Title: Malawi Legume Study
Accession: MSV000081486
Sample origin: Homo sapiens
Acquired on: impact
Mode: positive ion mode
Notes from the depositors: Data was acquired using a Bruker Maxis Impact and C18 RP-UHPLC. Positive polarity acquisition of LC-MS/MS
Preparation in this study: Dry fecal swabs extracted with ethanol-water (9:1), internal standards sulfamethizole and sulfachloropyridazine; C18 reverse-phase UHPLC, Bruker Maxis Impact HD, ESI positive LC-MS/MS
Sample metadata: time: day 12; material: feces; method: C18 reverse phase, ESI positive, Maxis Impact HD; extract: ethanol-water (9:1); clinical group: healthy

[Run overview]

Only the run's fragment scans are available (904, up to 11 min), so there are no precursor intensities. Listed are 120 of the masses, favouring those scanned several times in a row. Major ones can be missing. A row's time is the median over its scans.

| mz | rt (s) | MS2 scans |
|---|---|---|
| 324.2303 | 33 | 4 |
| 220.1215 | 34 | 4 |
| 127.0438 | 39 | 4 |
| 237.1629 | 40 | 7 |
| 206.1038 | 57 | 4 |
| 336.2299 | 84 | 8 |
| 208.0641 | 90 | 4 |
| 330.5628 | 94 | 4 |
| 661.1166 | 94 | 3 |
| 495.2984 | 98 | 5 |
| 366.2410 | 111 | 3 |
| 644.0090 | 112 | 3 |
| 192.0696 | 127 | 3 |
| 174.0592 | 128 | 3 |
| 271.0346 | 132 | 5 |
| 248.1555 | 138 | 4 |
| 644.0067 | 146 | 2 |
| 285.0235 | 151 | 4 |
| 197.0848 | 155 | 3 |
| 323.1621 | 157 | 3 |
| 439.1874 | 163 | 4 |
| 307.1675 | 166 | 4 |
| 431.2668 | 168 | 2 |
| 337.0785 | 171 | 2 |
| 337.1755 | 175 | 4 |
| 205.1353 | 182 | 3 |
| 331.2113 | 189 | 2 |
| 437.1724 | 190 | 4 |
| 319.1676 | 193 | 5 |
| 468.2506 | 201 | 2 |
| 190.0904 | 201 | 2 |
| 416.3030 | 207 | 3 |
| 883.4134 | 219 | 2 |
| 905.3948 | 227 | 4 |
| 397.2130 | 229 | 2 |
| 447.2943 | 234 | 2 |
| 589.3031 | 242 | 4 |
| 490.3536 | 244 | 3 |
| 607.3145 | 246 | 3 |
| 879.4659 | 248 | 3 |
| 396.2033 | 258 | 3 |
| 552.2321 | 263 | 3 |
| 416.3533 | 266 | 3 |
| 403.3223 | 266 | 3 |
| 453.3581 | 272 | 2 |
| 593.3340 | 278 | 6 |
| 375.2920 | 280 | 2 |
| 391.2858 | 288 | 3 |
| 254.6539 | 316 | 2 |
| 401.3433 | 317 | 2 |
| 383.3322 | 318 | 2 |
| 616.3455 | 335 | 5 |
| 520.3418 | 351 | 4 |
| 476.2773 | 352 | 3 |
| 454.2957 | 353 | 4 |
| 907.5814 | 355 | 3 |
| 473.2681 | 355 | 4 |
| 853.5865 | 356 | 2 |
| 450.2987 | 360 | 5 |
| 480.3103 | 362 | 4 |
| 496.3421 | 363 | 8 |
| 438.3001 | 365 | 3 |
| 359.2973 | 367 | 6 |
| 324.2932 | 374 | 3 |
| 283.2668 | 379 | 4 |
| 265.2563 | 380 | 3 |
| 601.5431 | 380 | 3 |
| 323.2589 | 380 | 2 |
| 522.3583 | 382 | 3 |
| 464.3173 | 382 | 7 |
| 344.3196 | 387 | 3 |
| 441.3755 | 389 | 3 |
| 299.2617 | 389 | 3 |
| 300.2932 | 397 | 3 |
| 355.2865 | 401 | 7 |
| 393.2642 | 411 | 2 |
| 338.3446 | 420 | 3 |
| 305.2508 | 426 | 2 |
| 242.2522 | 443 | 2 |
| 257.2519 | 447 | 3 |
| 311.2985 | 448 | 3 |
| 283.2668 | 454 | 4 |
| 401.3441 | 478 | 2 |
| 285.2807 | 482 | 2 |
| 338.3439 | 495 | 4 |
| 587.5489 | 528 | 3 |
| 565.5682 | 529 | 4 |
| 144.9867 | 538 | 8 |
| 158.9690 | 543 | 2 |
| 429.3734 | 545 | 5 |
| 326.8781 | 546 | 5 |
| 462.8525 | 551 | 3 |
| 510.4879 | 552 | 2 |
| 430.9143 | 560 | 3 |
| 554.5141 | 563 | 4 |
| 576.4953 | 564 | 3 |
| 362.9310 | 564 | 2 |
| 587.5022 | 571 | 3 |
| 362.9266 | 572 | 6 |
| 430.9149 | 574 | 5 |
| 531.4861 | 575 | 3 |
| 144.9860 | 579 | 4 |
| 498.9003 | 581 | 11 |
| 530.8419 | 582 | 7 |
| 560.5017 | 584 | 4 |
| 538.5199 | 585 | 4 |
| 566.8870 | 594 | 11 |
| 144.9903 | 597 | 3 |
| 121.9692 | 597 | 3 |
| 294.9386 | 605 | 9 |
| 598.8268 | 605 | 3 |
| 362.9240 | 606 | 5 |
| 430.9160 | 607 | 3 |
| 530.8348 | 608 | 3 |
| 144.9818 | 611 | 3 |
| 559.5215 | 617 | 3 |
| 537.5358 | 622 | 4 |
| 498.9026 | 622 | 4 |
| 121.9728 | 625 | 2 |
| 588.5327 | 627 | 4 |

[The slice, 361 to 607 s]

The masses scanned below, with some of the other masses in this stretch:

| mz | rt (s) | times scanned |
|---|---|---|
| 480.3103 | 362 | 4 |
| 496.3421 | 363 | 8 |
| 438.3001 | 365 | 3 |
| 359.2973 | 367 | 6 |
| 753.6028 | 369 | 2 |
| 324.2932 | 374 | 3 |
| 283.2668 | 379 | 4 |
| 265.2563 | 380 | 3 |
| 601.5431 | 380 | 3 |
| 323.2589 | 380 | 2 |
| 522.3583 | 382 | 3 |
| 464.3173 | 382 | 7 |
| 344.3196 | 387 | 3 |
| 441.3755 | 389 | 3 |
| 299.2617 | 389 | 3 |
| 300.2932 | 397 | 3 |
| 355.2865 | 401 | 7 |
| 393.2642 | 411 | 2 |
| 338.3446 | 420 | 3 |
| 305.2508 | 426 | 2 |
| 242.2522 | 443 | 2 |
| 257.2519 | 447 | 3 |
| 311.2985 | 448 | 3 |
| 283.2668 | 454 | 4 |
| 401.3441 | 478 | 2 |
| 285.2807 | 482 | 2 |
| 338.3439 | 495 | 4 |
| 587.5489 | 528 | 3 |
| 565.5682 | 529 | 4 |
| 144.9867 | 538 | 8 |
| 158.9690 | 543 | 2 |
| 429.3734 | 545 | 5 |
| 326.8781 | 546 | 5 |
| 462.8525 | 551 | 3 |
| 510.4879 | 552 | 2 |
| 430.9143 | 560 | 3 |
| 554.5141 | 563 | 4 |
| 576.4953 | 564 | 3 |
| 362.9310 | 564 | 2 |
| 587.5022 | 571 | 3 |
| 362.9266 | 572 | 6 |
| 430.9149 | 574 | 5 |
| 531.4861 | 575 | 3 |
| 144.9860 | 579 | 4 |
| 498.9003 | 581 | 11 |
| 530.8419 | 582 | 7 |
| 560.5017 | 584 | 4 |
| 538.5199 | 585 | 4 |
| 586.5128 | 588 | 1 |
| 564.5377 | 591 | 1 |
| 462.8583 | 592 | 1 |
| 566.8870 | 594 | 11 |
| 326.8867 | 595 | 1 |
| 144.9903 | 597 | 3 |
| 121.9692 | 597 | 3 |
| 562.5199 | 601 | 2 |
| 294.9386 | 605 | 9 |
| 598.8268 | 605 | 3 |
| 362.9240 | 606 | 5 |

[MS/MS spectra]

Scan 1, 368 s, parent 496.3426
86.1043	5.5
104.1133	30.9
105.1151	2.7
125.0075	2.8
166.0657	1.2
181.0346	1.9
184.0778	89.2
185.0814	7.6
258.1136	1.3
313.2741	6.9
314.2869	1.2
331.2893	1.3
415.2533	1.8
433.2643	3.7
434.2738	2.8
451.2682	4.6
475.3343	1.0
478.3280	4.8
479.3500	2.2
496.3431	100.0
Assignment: The ion is C24H51NO7P+. A better scan would help confirm this. Much of the strong signal is not assigned to this ion.

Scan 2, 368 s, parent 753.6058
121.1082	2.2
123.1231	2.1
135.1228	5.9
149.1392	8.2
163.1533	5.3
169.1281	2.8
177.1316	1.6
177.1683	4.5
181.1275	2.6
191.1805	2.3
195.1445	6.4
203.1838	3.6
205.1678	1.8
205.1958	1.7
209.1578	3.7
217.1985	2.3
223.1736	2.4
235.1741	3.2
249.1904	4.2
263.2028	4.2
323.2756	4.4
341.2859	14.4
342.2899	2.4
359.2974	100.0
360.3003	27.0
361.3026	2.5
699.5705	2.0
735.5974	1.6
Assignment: The ion is C48H81O6+. A better scan would help confirm this.

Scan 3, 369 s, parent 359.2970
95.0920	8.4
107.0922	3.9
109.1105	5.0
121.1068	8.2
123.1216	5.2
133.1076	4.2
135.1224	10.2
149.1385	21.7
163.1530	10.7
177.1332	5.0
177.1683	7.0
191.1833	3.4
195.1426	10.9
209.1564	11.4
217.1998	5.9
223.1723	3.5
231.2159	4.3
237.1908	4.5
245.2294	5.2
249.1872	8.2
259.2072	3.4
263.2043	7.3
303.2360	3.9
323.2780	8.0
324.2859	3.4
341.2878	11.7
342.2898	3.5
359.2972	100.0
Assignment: Mass differences fit H2O to 341.2878, C4H8 to 303.2360. Ion formula probably C24H39O2+. A better scan would help confirm this.

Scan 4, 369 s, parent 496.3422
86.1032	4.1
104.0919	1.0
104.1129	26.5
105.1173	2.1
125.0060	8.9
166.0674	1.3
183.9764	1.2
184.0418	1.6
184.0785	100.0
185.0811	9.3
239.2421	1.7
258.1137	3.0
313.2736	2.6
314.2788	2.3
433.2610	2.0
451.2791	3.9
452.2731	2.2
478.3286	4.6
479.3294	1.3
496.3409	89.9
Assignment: The ion is C24H51NO7P+. A better scan would help confirm this. Much of the strong signal is not assigned to this ion.

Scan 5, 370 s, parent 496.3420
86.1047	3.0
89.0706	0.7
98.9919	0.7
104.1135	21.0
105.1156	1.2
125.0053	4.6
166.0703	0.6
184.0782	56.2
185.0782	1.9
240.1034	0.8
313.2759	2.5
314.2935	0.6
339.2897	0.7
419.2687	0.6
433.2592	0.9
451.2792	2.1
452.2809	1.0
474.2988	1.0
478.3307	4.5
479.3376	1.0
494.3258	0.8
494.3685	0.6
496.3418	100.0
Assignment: The ion is C24H51NO7P+. A better scan would help confirm this.

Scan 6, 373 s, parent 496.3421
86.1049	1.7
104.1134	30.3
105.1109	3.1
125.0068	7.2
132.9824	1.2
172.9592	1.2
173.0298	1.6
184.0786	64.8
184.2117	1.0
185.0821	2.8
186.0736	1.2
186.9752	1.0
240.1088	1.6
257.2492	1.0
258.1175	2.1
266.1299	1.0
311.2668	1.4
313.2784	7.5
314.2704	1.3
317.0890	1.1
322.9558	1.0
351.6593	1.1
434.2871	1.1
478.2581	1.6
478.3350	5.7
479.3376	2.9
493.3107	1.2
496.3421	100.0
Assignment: The ion is C24H51NO7P+. A better scan would help confirm this.

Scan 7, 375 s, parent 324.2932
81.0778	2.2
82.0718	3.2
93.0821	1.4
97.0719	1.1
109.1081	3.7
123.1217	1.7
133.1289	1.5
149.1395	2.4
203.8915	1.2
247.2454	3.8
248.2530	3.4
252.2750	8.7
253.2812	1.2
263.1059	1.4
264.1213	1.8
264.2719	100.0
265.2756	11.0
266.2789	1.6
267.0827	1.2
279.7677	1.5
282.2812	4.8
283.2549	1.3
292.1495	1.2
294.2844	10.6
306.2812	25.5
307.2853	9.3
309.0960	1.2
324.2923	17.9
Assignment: Mass differences fit H2O to 306.2812, C2H4O2 to 264.2719.

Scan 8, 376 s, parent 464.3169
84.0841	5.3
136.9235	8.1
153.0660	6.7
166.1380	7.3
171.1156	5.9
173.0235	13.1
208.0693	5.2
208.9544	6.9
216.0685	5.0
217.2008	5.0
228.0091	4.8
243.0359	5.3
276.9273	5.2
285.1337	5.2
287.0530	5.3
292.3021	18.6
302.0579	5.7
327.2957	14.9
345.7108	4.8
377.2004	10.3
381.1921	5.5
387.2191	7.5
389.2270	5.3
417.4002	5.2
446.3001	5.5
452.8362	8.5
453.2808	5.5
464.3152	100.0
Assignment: The ion is C23H47NO6P+. A better scan would help confirm this.

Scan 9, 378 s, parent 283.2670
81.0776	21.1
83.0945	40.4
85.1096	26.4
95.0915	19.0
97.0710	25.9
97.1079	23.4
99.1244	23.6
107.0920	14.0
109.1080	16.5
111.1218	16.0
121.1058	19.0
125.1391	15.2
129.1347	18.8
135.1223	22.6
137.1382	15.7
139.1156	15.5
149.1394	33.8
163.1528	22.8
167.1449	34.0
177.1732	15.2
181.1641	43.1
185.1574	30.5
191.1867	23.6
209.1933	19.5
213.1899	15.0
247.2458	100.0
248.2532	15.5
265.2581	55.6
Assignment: Mass differences fit 2 H2O to 247.2458.

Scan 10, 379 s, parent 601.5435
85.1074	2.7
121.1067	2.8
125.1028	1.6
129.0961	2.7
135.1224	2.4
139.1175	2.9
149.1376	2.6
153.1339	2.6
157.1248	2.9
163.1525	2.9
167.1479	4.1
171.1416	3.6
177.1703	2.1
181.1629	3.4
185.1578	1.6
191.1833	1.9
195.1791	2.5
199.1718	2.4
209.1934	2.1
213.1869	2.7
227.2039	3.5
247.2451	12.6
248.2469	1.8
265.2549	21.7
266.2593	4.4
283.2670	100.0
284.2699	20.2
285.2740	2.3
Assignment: Ion formula probably C36H73O6+. A better scan would help confirm this. Much of the strong signal is not assigned to this ion.

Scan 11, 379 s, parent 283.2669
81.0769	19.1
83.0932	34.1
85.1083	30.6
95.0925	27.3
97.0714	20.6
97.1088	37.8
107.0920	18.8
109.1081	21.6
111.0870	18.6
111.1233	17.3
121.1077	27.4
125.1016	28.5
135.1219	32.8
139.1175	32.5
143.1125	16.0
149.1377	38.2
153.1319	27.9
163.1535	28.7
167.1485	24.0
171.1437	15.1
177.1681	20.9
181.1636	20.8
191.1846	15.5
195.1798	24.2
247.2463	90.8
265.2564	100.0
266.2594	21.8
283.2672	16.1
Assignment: Mass differences fit H2O to 265.2564, 2 H2O to 247.2463.

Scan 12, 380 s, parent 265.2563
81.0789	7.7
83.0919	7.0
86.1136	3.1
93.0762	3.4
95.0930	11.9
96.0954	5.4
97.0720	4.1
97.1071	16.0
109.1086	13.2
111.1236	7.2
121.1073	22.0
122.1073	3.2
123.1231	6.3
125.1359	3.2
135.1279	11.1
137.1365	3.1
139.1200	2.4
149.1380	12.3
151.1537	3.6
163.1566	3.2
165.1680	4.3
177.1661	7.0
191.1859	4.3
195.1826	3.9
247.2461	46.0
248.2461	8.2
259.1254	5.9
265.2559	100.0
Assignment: Mass differences fit H2O to 247.2461.

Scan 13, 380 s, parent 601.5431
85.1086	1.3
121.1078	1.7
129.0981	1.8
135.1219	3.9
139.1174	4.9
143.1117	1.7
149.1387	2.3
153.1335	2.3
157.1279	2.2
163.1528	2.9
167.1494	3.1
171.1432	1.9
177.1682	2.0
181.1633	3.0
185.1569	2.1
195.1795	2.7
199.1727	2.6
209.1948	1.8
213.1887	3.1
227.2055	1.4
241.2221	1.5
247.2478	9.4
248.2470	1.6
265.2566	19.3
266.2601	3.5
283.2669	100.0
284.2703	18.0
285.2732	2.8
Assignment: Ion formula probably C36H73O6+. A better scan would help confirm this. Much of the strong signal is not assigned to this ion.

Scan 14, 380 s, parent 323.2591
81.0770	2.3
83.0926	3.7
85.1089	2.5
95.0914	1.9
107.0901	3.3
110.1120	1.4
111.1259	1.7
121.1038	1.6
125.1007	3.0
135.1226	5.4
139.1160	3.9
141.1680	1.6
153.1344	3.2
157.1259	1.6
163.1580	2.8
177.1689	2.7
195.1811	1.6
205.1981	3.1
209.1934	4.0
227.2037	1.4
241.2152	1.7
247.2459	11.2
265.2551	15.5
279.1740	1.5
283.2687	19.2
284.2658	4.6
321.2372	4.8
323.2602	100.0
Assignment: Ion formula probably C20H35O3+. A better scan would help confirm this.

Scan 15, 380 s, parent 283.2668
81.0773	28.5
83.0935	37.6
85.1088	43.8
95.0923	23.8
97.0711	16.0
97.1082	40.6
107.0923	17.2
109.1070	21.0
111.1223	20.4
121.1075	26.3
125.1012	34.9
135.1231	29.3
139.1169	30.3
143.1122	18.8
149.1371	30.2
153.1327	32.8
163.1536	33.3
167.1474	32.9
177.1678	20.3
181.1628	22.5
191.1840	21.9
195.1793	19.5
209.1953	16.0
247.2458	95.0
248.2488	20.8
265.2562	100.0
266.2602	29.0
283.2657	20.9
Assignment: Mass differences fit H2O to 265.2562, 2 H2O to 247.2458.

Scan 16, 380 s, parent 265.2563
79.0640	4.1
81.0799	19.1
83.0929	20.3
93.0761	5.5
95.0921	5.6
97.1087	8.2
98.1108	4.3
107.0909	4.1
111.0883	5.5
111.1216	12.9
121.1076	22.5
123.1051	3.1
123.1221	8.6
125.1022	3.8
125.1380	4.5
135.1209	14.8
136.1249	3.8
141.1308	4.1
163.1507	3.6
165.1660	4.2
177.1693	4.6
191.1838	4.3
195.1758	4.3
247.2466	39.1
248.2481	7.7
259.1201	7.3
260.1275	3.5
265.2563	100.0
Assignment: Mass differences fit H2O to 247.2466.

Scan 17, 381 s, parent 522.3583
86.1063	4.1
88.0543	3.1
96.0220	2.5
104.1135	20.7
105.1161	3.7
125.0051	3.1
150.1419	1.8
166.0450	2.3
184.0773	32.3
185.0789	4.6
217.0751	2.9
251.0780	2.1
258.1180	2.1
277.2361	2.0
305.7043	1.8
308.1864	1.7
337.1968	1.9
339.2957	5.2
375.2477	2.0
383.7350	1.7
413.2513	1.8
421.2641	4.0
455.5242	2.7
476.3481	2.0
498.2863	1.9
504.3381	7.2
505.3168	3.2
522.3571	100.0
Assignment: Assigned product ions: 476.3481 C25H51NO5P+, 277.2361 C15H33O4+. Ion formula probably C26H53NO7P+.

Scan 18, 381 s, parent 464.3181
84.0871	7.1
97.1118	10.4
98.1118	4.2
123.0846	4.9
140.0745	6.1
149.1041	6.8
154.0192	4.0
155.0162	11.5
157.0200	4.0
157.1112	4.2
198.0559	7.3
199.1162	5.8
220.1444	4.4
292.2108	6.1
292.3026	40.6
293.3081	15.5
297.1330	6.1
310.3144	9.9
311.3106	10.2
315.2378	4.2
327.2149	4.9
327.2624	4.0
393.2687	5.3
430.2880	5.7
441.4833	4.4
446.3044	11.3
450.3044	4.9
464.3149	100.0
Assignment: The ion is C23H47NO6P+. A better scan would help confirm this.

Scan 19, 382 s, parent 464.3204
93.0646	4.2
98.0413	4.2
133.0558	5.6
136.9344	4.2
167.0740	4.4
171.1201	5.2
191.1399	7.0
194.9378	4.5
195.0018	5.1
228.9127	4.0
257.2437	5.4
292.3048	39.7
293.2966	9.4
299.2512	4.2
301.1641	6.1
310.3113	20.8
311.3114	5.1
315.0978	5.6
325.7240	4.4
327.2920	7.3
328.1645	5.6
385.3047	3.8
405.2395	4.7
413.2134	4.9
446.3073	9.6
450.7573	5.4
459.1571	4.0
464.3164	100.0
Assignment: Mass differences fit H2O to 446.3073. Ion formula probably C27H46NO3S+. This spectrum alone may not be enough to confirm it.

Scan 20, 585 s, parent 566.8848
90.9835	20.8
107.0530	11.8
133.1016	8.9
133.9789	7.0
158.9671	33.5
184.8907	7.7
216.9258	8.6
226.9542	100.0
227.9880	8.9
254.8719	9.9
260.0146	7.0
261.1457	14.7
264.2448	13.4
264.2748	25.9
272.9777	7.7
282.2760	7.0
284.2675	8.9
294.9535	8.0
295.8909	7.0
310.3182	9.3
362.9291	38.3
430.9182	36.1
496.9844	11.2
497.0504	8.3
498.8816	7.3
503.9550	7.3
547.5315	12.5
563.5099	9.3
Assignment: Likely salt cluster ion. A better scan would help confirm this.

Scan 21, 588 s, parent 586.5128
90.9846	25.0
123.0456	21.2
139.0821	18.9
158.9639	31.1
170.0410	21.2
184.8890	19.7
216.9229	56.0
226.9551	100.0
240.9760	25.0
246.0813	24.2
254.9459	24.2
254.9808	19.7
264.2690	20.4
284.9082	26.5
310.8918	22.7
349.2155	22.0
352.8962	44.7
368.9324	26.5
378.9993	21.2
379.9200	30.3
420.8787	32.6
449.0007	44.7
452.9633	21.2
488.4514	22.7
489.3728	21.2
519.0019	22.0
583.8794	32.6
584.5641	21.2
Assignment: Ion formula probably C36H69NNaO3+. This ion alone may not settle the call. Much of the strong signal is not assigned to this ion.

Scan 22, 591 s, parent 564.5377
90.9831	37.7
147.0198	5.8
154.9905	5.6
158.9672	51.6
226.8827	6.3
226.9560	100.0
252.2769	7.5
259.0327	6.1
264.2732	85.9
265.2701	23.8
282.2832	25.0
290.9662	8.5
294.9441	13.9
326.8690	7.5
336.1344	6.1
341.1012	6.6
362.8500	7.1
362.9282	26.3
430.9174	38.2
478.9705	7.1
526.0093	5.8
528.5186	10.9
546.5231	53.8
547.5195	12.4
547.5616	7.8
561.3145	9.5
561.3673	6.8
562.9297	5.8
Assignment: Mass differences fit 2 H2O to 528.5186. The ion is C36H70NO3+. A better scan would help confirm this. Much of the strong signal is not assigned to this ion.

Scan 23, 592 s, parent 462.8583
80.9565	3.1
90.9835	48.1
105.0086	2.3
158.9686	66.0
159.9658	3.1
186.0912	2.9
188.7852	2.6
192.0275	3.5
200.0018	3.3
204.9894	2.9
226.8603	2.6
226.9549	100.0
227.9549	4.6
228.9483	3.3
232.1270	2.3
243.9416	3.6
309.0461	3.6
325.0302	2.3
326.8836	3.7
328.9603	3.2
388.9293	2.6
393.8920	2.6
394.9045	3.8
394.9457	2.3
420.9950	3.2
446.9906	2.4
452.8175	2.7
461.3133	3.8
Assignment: Likely inorganic or metal-containing ion.

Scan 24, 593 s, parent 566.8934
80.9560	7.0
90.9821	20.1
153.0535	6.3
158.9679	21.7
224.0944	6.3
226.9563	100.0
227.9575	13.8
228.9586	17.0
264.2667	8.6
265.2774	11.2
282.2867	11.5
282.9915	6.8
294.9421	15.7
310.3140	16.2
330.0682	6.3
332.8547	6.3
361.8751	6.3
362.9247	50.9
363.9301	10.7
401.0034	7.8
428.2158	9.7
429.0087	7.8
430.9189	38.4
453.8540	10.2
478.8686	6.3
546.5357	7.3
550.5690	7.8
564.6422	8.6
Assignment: Likely salt cluster ion. A better scan would help confirm this.

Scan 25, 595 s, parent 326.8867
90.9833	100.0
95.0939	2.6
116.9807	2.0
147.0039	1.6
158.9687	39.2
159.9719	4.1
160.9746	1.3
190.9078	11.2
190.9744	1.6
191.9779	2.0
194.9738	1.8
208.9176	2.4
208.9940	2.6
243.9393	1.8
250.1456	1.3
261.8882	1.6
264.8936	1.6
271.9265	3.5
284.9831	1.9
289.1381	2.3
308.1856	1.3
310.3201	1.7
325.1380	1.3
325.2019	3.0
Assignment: Likely inorganic or metal-containing ion.

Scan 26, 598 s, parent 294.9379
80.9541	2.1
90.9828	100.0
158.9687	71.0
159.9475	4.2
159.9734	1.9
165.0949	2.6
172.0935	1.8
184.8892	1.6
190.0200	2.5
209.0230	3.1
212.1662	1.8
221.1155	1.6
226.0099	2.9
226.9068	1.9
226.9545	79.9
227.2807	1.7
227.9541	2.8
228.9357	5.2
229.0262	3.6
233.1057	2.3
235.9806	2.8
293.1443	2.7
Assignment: Likely salt cluster ion.

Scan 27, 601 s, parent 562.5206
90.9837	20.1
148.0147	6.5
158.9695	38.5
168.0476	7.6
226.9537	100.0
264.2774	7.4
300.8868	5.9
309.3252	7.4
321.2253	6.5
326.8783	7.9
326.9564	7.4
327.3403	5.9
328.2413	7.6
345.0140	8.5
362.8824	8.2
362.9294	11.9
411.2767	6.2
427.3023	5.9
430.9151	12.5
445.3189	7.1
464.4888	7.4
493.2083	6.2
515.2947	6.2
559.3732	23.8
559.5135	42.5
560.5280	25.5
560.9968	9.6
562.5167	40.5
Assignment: Ion formula probably C36H68NO3+. A better scan would help confirm this. Much of the strong signal is not assigned to this ion.

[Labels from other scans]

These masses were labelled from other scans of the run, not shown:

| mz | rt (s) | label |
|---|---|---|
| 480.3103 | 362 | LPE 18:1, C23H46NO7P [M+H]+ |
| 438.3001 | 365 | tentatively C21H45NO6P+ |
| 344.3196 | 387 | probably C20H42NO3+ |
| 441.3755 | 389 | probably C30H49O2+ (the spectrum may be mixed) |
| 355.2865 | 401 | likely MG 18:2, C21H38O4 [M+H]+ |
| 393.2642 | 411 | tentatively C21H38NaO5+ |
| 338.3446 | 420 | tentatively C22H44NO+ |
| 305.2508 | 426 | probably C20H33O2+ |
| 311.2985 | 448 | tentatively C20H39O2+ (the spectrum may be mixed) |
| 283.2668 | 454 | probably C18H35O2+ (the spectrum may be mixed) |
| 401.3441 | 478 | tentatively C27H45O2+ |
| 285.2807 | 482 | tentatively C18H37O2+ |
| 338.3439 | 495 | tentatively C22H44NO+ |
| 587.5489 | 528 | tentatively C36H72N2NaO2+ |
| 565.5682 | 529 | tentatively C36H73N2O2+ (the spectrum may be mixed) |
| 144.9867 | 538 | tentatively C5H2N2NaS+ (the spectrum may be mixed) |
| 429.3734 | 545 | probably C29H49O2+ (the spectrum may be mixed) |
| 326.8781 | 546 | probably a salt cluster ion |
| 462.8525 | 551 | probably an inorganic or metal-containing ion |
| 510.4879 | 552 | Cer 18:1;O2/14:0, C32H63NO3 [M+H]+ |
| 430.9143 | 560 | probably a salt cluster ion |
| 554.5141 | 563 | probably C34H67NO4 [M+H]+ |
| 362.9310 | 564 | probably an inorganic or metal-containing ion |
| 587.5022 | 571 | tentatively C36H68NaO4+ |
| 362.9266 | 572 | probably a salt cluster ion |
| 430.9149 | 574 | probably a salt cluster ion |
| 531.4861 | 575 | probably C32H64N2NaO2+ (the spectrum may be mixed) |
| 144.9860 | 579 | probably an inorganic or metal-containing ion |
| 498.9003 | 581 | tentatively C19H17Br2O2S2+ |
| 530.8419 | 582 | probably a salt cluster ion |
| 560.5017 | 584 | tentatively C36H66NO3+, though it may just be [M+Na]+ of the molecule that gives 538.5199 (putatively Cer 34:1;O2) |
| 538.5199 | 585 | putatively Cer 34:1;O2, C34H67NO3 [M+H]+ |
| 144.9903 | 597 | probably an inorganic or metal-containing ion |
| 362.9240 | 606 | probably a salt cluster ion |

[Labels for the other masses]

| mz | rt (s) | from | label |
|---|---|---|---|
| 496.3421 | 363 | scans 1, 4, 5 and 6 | probably C24H51NO7P+ (the spectrum may be mixed) |
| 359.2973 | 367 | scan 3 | tentatively C24H39O2+ |
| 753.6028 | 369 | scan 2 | probably C48H81O6+ |
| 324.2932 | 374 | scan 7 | unknown |
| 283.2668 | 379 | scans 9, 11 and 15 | unknown |
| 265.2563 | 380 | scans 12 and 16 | unknown |
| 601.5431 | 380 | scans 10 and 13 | tentatively C36H73O6+ (the spectrum may be mixed) |
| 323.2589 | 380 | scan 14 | tentatively C20H35O3+ |
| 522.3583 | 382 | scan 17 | tentatively C26H53NO7P+ |
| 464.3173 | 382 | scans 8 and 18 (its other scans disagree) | probably C23H47NO6P+ |
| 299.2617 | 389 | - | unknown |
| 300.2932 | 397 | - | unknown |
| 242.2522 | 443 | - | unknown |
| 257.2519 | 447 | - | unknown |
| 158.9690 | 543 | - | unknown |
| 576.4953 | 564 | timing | probably [M+Na]+ of the molecule that gives 554.5141 (C34H67NO4) |
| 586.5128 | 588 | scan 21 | tentatively C36H69NNaO3+ (the spectrum may be mixed) |
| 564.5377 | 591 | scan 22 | probably C36H70NO3+ (the spectrum may be mixed) |
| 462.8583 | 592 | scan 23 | probably an inorganic or metal-containing ion |
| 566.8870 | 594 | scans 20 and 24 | probably a salt cluster ion |
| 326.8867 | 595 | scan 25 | probably an inorganic or metal-containing ion |
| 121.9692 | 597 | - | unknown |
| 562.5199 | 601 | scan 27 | tentatively C36H68NO3+ (the spectrum may be mixed) |
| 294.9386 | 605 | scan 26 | probably a salt cluster ion |
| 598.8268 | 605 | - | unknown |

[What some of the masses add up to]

- At 563 s, 2 masses probably come from one molecule, C34H67NO4: 554.5141 [M+H]+ and 576.4953 [M+Na]+.